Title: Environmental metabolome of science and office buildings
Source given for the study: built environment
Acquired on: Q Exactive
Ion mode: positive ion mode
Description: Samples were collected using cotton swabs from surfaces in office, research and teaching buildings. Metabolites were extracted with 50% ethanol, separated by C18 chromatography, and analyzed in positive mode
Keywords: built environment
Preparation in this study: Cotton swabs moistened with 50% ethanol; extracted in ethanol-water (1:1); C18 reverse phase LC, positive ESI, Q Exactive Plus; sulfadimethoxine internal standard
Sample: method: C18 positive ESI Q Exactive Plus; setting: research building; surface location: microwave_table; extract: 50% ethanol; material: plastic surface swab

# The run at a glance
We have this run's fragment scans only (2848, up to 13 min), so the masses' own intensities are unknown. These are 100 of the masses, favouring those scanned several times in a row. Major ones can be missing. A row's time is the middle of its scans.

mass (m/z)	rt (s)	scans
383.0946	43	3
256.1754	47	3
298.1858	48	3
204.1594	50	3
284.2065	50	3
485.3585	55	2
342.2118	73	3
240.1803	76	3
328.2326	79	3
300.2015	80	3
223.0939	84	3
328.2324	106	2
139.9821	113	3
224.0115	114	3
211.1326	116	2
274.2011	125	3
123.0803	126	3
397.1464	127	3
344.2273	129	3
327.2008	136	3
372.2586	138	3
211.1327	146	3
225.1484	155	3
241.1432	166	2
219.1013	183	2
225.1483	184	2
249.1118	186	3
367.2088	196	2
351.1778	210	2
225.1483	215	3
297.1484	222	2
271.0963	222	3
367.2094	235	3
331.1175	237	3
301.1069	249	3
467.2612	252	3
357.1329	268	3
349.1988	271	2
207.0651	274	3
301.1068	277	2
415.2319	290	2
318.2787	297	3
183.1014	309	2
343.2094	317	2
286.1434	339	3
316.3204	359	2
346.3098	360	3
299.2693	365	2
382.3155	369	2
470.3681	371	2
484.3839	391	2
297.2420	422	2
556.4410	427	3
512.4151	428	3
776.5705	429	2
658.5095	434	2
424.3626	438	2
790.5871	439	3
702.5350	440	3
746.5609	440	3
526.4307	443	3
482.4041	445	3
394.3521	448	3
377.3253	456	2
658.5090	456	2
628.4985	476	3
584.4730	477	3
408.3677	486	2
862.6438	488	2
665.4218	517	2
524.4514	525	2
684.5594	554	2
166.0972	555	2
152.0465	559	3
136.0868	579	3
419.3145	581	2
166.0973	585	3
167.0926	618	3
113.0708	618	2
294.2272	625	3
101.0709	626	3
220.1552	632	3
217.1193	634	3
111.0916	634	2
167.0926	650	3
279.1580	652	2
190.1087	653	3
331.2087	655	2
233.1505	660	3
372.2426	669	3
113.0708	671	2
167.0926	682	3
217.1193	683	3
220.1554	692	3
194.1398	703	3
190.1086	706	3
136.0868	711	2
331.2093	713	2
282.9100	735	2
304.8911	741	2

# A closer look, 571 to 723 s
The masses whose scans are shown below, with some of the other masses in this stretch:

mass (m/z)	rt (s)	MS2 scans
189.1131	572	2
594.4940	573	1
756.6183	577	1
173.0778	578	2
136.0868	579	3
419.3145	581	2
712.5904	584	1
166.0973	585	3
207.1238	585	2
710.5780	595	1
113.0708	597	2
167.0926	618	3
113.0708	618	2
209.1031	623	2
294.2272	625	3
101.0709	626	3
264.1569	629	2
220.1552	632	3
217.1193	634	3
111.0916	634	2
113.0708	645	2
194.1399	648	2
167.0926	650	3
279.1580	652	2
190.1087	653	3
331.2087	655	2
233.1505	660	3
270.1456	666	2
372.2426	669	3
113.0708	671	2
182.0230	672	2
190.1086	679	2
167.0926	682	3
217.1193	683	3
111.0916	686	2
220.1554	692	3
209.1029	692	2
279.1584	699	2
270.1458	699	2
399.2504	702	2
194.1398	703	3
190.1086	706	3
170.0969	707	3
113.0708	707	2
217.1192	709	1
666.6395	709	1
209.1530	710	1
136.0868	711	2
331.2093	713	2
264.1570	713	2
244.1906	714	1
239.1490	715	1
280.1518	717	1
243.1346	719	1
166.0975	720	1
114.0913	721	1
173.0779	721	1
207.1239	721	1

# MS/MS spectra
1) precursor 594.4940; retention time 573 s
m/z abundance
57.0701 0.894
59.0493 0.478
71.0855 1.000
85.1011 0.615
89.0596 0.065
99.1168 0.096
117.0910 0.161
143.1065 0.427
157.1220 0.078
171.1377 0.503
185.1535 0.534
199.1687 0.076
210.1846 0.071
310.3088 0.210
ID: Candidate ion formulas, none certain: C32H68NO8+, score 0.74. Top candidate: [M+NH4]+ of C32H64O8. Assuming C32H68NO8+: assigned ions: 210.1846 C13H24NO+, 199.1687 C12H23O2+, 185.1535 C11H21O2+, 171.1377 C10H19O2+, 157.1220 C9H17O2+, 143.1065 C8H15O2+, 117.0910 C6H13O2+, 99.1168 C7H15+, 85.1011 C6H13+, 71.0855 C5H11+, 59.0493 C3H7O+, 57.0701 C4H9+.

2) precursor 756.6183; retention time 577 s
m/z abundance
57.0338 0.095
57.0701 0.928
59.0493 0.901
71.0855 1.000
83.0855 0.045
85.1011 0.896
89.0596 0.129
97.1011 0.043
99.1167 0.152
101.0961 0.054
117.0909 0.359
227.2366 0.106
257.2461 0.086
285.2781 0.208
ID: Ion C40H86NO11+, likely [M+NH4]+ of C40H82O11; structure open. Class: Organooxygen compounds.
Possible structures for C40H82O11 [M+NH4]+ (probability): CCCCCCCCCCOCC(C)OCC(C)OCC(C)OCC(C)OCC(C)OCC(C)OCC(C)OCC(C)OCC(C)OCC(C)O (in silico) (0.15) | CCCCCCCCCCOC(C)COC(C)COC(C)COC(C)COC(C)COC(C)COC(C)COC(C)COC(C)COC(C)CO (0.11) | CCCCCCCCCCCCCCOCC(C)OCC(C)OCC(C)OCC(C)OCC(C)OCC(C)OCCOCCOCCOCCO (0.04) | other (0.70)
Peak formulas, by exact mass: 285.2781: C18H37O2+ | 227.2366: C15H31O+ | 117.0909: C6H13O2+ | 101.0961: C6H13O+ | 99.1167: C7H15+ | 97.1011: C7H13+ | 85.1011: C6H13+ | 83.0855: C6H11+ | 71.0855: C5H11+ | 59.0493: C3H7O+ | 57.0701: C4H9+ | 57.0338: C3H5O+

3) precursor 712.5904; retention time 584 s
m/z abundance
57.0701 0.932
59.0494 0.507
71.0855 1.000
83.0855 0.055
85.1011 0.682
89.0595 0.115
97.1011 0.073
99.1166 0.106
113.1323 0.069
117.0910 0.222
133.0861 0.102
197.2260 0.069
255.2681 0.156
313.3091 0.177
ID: Ion C38H82NO10+, likely [M+NH4]+ of C38H78O10; structure open. Class: Organooxygen compounds.
Possible structures for C38H78O10 [M+NH4]+ (probability): CCCCCCCCCCCCCCOCC(C)OCC(C)OCC(C)OCC(C)OCC(C)OCC(C)OCCOCCOCCO (0.15) | other (0.85)
Peak formulas, by exact mass: 313.3091: C20H41O2+ | 255.2681: C17H35O+ | 197.2260: C14H29+ | 117.0910: C6H13O2+ | 113.1323: C8H17+ | 99.1166: C7H15+ | 97.1011: C7H13+ | 85.1011: C6H13+ | 83.0855: C6H11+ | 71.0855: C5H11+ | 59.0494: C3H7O+ | 57.0701: C4H9+

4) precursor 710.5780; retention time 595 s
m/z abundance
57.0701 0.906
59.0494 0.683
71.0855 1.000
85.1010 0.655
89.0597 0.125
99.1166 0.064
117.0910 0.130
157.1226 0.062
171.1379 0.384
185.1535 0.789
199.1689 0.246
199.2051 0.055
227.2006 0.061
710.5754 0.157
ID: Ion C38H80NO10+, likely [M+NH4]+ of C38H76O10; structure open.
Peak formulas, by exact mass: 710.5754: C38H80NO10+ precursor | 227.2006: C14H27O2+ | 199.2051: C13H27O+ | 199.1689: C12H23O2+ | 185.1535: C11H21O2+ | 171.1379: C10H19O2+ | 157.1226: C9H17O2+ | 117.0910: C6H13O2+ | 99.1166: C7H15+ | 85.1010: C6H13+ | 71.0855: C5H11+ | 59.0494: C3H7O+ | 57.0701: C4H9+

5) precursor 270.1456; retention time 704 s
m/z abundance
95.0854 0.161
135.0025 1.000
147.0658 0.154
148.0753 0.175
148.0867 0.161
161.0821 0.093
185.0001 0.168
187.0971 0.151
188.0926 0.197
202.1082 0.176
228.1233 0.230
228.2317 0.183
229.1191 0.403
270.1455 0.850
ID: Low-mass fragments fit 161.0821 C8H9N4+, 148.0867 C8H10N3+, 95.0854 C7H11+.

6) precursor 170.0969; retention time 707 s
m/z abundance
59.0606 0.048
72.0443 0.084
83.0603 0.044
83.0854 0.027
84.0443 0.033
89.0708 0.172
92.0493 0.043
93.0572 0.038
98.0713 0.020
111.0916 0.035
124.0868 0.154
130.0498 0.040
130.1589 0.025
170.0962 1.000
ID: Best ion formula, uncertain: C12H12N+.

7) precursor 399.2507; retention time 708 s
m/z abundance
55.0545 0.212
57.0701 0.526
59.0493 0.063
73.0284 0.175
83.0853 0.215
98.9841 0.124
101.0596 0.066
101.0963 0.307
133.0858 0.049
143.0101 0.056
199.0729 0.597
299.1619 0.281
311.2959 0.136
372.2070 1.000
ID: Tri(butoxyethyl)phosphate, CCCCOCCOP(=O)(OCCOCCCC)OCCOCCCC; C18H39O7P, [M+H]+. No standard was run. Class: Organic phosphoric acids and derivatives.
Possible structures for C18H39O7P [M+H]+ (probability): Tri(butoxyethyl)phosphate, CCCCOCCOP(=O)(OCCOCCCC)OCCOCCCC (0.94) | other (0.06)
Peak formulas, by exact mass: 299.1619: C12H28O6P+ (*OP(=O)(OCCOCCCC)OCCOCCCC) | 199.0729: C6H16O5P+ | 143.0101: C2H8O5P+ | 133.0858: C6H13O3+ | 101.0963: C6H13O+ (*CCOCCCC) | 101.0596: C5H9O2+ | 98.9841: H4O4P+ | 83.0853: C6H11+ | 73.0284: C3H5O2+ | 59.0493: C3H7O+ | 57.0701: C4H9+ (*CCCC) | 55.0545: C4H7+

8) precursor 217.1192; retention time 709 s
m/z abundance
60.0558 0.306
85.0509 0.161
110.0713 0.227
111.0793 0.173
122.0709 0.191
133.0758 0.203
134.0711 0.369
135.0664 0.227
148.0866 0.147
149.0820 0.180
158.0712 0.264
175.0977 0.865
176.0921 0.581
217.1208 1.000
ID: Best ion formula, uncertain: C10H13N6+.
Peak formulas, by exact mass: 217.1208: C10H13N6+ precursor | 176.0921: C8H10N5+ | 175.0977: C9H11N4+ | 158.0712: C9H8N3+ | 149.0820: C7H9N4+ | 148.0866: C8H10N3+ | 135.0664: C6H7N4+ | 134.0711: C7H8N3+ | 133.0758: C8H9N2+ | 122.0709: C6H8N3+ | 110.0713: C5H8N3+

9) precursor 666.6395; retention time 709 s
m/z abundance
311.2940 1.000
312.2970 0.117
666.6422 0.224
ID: Best ion formula, uncertain: C42H84NO4+.
Peak formulas, by exact mass: 666.6422: C42H84NO4+ precursor | 311.2940: C20H39O2+

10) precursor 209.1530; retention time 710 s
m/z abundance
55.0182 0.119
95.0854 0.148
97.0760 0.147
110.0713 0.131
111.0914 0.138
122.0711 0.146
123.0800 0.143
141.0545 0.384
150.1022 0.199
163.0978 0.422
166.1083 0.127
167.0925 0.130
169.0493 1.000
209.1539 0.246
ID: Low-mass fragments fit 150.1022 C8H12N3+, 123.0800 C8H11O+, 95.0854 C7H11+, 55.0182 C3H3O+.

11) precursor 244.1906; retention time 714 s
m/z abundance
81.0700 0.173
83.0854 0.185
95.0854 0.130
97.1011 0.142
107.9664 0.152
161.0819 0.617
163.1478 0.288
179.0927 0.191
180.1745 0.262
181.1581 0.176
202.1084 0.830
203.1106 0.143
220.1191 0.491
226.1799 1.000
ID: Ion C13H26NO3+, likely [M+H]+ of C13H25NO3; structure open.

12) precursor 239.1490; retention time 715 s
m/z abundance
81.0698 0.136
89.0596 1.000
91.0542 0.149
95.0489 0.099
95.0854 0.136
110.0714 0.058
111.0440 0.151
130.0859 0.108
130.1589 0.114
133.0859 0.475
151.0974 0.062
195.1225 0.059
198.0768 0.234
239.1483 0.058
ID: Tentatively pentaethylene glycol, OCCOCCOCCOCCOCCO or a related isomer (C10H22O6, [M+H]+).
Possible structures for C10H22O6 [M+H]+ (probability): pentaethylene glycol, OCCOCCOCCOCCOCCO (0.43) | other (0.57)
Peak formulas, by exact mass: 239.1483: C10H23O6+ precursor | 195.1225: C8H19O5+ | 133.0859: C6H13O3+ | 111.0440: C6H7O2+ | 95.0854: C7H11+ | 95.0489: C6H7O+ | 91.0542: C7H7+ | 89.0596: C4H9O2+ | 81.0698: C6H9+

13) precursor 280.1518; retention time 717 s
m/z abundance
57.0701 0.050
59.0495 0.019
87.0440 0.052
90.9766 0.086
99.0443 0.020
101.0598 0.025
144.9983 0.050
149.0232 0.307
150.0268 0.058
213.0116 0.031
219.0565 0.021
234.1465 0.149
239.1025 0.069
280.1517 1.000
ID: Best ion formula, uncertain: C13H23NNaO4+. Another ion of the same compound would help confirm this.

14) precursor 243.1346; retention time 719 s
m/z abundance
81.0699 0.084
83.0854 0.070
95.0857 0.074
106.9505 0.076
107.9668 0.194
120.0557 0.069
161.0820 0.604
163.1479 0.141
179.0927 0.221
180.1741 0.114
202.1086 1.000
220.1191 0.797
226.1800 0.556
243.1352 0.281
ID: Composition C12H15N6+; not identified further. Another ion of the same compound would help confirm this.

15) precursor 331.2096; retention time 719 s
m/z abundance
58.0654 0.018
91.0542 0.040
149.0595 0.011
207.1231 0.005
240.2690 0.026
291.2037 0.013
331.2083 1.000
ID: Low-mass fragments fit 91.0542 C7H7+, 58.0654 C3H8N+. Often a marker: 91.0542 (benzyl or tropylium); isomers are possible.

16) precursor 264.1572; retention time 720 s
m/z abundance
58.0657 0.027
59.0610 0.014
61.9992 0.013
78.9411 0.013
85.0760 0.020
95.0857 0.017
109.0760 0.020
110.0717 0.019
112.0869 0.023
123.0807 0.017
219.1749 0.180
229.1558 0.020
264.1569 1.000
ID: Low-mass fragments fit 123.0807 C8H11O+, 112.0869 C5H10N3+, 95.0857 C7H11+, 85.0760 C4H9N2+.

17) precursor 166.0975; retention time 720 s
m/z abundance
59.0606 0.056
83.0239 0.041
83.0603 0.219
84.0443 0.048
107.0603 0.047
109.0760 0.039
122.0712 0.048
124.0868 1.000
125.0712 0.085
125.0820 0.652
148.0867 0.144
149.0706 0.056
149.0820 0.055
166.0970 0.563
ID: Ion C8H12N3O+, likely [M+H]+ of C8H11N3O; structure open.
Possible structures for C8H11N3O [M+H]+ (probability): N-(2,5-dimethylpyrimidin-4-yl)acetamide, CC(=O)Nc1nc(C)ncc1C (in silico) (0.09) | CC(=O)Nc1cnc(C)nc1C (in silico) (0.04) | CC(=O)Nc1nc(C)cnc1C (in silico) (0.04) | other (0.83)
Peak formulas, by exact mass: 166.0970: C8H12N3O+ precursor | 149.0706: C8H9N2O+ | 148.0867: C8H10N3+ | 125.0712: C6H9N2O+ | 124.0868: C6H10N3+ | 122.0712: C6H8N3+ | 107.0603: C6H7N2+ | 84.0443: C4H6NO+ | 83.0603: C4H7N2+ | 83.0239: C3H3N2O+ | 59.0606: C2H7N2+

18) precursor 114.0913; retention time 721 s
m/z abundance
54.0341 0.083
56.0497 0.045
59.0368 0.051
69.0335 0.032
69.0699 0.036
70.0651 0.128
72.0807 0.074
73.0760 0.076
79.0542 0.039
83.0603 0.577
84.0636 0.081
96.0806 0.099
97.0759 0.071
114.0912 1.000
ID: Ion C6H12NO+, likely [M+H]+ of C6H11NO; structure open.

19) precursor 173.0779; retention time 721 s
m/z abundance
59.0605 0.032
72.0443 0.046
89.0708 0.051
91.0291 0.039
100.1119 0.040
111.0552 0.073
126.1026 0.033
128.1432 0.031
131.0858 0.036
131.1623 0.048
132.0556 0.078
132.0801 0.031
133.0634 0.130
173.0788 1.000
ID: Best ion formula, uncertain: C6H14NaO4+. This spectrum alone may not be enough to confirm it.

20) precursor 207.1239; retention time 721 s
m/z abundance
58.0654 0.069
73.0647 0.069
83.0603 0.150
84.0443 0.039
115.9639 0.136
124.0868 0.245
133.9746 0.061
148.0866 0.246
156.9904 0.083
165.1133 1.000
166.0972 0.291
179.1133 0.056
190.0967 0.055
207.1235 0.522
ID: Ion C10H15N4O+, likely [M+H]+ of C10H14N4O; structure open. This scan alone may not settle the call.
Peak formulas, by exact mass: 207.1235: C10H15N4O+ precursor | 190.0967: C10H12N3O+ | 166.0972: C8H12N3O+ | 165.1133: C8H13N4+ | 148.0866: C8H10N3+ | 124.0868: C6H10N3+ | 83.0603: C4H7N2+ | 73.0647: C4H9O+ | 58.0654: C3H8N+

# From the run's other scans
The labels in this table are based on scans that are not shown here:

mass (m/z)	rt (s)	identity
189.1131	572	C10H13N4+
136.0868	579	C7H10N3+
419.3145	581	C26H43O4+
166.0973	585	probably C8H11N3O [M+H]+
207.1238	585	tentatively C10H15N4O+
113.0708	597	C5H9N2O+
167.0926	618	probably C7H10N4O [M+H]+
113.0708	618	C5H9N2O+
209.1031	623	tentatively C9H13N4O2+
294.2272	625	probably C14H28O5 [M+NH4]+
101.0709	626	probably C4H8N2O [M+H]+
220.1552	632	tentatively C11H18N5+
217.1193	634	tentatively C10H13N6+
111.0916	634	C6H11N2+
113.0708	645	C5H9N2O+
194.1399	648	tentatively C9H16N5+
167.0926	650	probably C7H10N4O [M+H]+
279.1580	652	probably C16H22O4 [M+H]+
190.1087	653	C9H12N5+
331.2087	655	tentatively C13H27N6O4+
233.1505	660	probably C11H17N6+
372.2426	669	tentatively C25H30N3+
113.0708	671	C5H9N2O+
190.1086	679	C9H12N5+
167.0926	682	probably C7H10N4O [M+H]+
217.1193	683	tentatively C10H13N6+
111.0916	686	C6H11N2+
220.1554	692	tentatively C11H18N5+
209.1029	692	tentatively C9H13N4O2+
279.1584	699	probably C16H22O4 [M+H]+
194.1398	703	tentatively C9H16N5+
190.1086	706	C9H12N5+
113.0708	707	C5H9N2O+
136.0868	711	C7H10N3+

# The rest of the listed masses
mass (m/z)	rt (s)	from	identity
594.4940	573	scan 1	unlabelled
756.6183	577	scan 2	probably C40H82O11 [M+NH4]+
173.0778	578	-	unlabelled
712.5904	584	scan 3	probably C38H78O10 [M+NH4]+
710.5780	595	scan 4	probably C38H76O10 [M+NH4]+
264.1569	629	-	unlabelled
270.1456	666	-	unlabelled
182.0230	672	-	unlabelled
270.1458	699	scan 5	unlabelled
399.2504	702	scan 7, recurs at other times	Tri(butoxyethyl)phosphate, C18H39O7P [M+H]+, usually a lab contaminant (perhaps background, or a peak's tail)
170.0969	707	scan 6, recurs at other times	tentatively C12H12N+ (perhaps background, or a peak's tail)
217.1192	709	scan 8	tentatively C10H13N6+
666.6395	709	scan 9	tentatively C42H84NO4+
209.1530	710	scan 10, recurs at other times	unlabelled (perhaps background, or a peak's tail)
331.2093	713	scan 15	unlabelled
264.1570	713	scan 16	unlabelled
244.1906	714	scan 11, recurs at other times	probably C13H25NO3 [M+H]+ (perhaps background, or a peak's tail)
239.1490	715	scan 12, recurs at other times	tentatively pentaethylene glycol or an isomer, C10H22O6 [M+H]+, usually a lab contaminant (perhaps background, or a peak's tail)
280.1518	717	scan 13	tentatively C13H23NNaO4+
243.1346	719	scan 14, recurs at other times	probably C12H15N6+ (perhaps background, or a peak's tail)
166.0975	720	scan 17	probably C8H11N3O [M+H]+
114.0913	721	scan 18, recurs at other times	probably C6H11NO [M+H]+ (perhaps background, or a peak's tail)
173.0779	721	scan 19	tentatively C6H14NaO4+
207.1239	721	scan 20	probably C10H14N4O [M+H]+